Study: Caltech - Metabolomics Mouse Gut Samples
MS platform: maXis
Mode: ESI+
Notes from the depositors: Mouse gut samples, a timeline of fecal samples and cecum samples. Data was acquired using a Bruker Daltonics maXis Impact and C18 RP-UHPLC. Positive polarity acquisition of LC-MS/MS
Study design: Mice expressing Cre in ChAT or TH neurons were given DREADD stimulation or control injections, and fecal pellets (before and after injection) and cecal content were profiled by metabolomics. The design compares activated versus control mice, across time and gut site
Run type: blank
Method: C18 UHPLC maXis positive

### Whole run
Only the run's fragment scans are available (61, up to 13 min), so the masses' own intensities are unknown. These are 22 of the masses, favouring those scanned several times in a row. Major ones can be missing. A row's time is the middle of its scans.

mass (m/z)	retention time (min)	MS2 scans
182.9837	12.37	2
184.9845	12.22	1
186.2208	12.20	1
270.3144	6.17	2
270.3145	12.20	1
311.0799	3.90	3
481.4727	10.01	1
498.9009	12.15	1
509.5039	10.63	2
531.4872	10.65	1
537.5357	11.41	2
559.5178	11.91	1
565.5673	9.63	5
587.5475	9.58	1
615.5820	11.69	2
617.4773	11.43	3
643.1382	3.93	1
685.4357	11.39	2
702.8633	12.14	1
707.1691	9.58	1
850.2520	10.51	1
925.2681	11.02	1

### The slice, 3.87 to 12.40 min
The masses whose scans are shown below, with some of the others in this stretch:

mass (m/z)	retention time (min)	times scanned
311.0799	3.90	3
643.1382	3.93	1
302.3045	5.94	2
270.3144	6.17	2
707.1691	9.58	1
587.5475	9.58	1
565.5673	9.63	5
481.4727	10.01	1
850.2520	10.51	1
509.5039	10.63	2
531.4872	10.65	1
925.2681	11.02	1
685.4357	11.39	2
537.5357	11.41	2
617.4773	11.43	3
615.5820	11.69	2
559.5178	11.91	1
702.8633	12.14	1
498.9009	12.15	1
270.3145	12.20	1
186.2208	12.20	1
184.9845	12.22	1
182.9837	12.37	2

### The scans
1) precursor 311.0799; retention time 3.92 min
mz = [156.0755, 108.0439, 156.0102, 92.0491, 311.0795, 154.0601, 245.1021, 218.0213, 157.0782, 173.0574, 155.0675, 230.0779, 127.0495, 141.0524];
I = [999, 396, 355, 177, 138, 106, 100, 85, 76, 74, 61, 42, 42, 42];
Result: [M+H]+ of C12H14N4O4S, probably Sulfadimethoxine, COc1cc(NS(=O)(=O)c2ccc(N)cc2)nc(OC)n1. Likely class: Benzene and substituted derivatives.
Fragment ions: 92.0491 = C6H6N+ (piece *c1ccc(N)cc1) | 108.0439 = C6H6NO+ | 127.0495 = C5H7N2O2+ | 154.0601 = C6H8N3O2+ (piece *Nc1cc(OC)nc(OC)n1) | 156.0102 = C6H6NO2S+ (piece *S(=O)(=O)c1ccc(N)cc1) | 156.0755 = C6H10N3O2+ (piece *Nc1cc(OC)nc(OC)n1) | 218.0213 = C6H8N3O4S+ (piece *S(=O)(=O)Nc1cc(OC)nc(OC)n1) | 245.1021 = C12H13N4O2+ (loss of H2O2S) | 311.0795 = precursor
Structure candidates for C12H14N4O4S [M+H]+, most likely first: Sulfadimethoxine, COc1cc(NS(=O)(=O)c2ccc(N)cc2)nc(OC)n1 (0.79) | sulphamoprine, COc1cc(OC)nc(NS(=O)(=O)c2ccc(N)cc2)n1 (0.09) | Sulfadoxine, COc1ncnc(NS(=O)(=O)c2ccc(N)cc2)c1OC (0.05) | none of these (0.07)

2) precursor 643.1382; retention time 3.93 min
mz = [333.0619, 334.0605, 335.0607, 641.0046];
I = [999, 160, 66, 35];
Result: Appears at about the same time as scan 1, and together they fit one molecule, C12H14N4O4S, as [M+H]+ there and [2M+Na]+ here. The ion is then C24H28N8NaO8S2+.

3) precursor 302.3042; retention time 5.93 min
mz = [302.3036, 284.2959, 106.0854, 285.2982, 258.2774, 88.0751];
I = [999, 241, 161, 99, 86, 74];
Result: C18H40NO2+; most likely C18H39NO2 as [M+H]+. No structure assigned.

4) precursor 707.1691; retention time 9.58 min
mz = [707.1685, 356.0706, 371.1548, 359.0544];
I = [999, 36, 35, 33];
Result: Likely siloxane background ion. A better scan would help confirm this.

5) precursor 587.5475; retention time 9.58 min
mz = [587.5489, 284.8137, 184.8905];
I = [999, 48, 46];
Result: Ion formula C36H72N2NaO2+; adduct and structure open. This ion alone may not settle the call.

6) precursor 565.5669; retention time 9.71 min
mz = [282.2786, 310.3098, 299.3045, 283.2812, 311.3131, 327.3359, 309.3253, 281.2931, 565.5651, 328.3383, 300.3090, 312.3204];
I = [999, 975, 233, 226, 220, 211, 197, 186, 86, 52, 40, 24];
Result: [M+H]+ of C36H72N2O2; probably N-[2-(hexadecanoylamino)ethyl]octadecanamide, CCCCCCCCCCCCCCCCCC(=O)NCCNC(=O)CCCCCCCCCCCCCCC or a near isomer. Likely class: Fatty Acyls.
Fragment ions: 281.2931 = C18H37N2+ | 282.2786 = C18H36NO+ | 299.3045 = C18H39N2O+ | 309.3253 = C20H41N2+ | 310.3098 = C20H40NO+ | 327.3359 = C20H43N2O+ | 565.5651 = precursor

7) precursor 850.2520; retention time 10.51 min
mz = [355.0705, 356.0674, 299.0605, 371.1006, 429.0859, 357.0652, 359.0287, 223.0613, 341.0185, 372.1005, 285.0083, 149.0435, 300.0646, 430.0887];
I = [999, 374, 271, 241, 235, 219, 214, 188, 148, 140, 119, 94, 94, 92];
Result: Likely siloxane background ion.

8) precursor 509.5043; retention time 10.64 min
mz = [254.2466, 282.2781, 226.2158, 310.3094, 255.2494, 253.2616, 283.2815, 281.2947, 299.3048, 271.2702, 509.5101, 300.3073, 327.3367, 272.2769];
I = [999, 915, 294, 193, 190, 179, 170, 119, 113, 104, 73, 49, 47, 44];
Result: [M+H]+ of C32H64N2O2; a weak lead is N-[2-(tetradecanoylamino)ethyl]hexadecanamide, CCCCCCCCCCCCCCCC(=O)NCCNC(=O)CCCCCCCCCCCCC or something close to it. Likely class: Fatty Acyls.
Fragment ions: 226.2158 = C14H28NO+ | 253.2616 = C16H33N2+ | 254.2466 = C16H32NO+ | 281.2947 = C18H37N2+ | 282.2781 = C18H36NO+ | 299.3048 = C18H39N2O+ | 310.3094 = C20H40NO+ | 327.3367 = C20H43N2O+

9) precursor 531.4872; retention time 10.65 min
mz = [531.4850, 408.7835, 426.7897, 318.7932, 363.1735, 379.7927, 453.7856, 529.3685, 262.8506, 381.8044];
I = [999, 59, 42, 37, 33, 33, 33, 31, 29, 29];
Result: Comes out with scan 8, and the two masses fit one molecule, C32H64N2O2, as [M+H]+ there and [M+Na]+ here. So this ion is probably C32H64N2NaO2+.

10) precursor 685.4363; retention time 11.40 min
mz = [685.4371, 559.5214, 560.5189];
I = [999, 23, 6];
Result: Ion formula C42H63NaO4P+; adduct and structure open. This ion alone may not settle the call.

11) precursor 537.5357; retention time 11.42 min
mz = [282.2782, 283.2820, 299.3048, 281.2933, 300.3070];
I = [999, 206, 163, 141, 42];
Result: [M+H]+ of C34H68N2O2; a weak lead is N-[2-(hexadecanoylamino)ethyl]hexadecanamide, CCCCCCCCCCCCCCCC(=O)NCCNC(=O)CCCCCCCCCCCCCCC or something close to it. Likely class: Fatty Acyls.
Fragment ions: 281.2933 = C18H37N2+ | 282.2782 = C18H36NO+ | 299.3048 = C18H39N2O+

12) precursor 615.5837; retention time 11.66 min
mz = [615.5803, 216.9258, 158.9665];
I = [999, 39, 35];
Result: Likely inorganic or metal-containing ion. A better scan would help confirm this.

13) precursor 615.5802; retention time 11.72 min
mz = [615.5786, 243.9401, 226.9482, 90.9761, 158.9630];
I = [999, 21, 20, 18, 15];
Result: Likely inorganic or metal-containing ion.

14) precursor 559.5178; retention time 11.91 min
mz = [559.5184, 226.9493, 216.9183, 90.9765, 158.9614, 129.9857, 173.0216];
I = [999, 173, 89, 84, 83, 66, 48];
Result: Likely inorganic or metal-containing ion.

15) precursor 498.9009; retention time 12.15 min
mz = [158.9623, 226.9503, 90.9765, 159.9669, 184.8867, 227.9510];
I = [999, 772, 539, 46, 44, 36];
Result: Likely salt cluster ion.

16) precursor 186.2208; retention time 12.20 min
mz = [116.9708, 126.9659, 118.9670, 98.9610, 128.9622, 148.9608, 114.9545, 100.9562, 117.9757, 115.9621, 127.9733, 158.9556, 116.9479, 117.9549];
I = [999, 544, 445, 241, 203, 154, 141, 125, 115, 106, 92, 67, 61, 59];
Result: Ion formula C12H28N+; adduct and structure open. May be an in-source fragment. Much of the strong signal is not assigned to this ion.

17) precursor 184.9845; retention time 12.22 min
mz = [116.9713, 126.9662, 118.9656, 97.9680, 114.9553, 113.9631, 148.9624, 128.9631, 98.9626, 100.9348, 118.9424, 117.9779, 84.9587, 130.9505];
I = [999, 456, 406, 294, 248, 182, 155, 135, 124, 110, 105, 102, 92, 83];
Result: Likely inorganic or metal-containing ion.

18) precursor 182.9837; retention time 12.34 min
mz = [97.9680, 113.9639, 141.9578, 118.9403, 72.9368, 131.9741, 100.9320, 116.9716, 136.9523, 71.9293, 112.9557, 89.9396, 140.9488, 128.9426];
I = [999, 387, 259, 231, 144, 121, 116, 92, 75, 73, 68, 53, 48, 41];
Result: Likely inorganic or metal-containing ion.

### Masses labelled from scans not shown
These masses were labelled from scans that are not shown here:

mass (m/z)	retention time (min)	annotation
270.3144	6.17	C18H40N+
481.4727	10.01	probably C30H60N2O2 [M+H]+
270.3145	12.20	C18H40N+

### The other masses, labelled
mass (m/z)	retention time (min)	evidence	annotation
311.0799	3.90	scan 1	likely Sulfadimethoxine, C12H14N4O4S [M+H]+, often an added standard
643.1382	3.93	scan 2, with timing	probably [2M+Na]+ of the molecule that gives 311.0799 (likely Sulfadimethoxine), often an added standard
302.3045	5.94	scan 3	probably C18H39NO2 [M+H]+
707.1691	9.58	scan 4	probably a siloxane background ion
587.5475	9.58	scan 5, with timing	probably [M+Na]+ of the molecule that gives 565.5673 (likely N-[2-(hexadecanoylamino)ethyl]octadecanamide or an isomer), usually a lab contaminant
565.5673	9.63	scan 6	likely N-[2-(hexadecanoylamino)ethyl]octadecanamide or an isomer, C36H72N2O2 [M+H]+, usually a lab contaminant
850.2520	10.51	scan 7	probably a siloxane background ion
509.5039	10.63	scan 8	tentatively N-[2-(tetradecanoylamino)ethyl]hexadecanamide or an isomer, C32H64N2O2 [M+H]+, usually a lab contaminant
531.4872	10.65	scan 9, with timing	probably [M+Na]+ of the molecule that gives 509.5039 (C32H64N2O2), usually a lab contaminant
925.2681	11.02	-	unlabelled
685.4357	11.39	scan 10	probably C42H63NaO4P+
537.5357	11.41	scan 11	tentatively N-[2-(hexadecanoylamino)ethyl]hexadecanamide or an isomer, C34H68N2O2 [M+H]+, usually a lab contaminant
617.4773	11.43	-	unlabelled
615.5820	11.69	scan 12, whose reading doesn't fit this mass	unlabelled
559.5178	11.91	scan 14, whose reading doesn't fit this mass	unlabelled
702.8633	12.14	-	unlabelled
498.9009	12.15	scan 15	probably a salt cluster ion
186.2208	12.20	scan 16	probably C12H28N+ (the spectrum may be mixed)
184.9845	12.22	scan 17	probably an inorganic or metal-containing ion
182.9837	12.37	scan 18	probably an inorganic or metal-containing ion

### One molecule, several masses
- At 3.90 min, 2 masses probably come from one molecule, likely Sulfadimethoxine (C12H14N4O4S), often an added standard: 311.0799 [M+H]+ and 643.1382 [2M+Na]+.
- At 9.63 min, 2 masses probably come from one molecule, likely N-[2-(hexadecanoylamino)ethyl]octadecanamide or an isomer (C36H72N2O2), usually a lab contaminant: 565.5673 [M+H]+ and 587.5475 [M+Na]+.
- At 10.63 min, 2 masses probably come from one molecule, tentatively N-[2-(tetradecanoylamino)ethyl]hexadecanamide or an isomer (C32H64N2O2), usually a lab contaminant: 509.5039 [M+H]+ and 531.4872 [M+Na]+.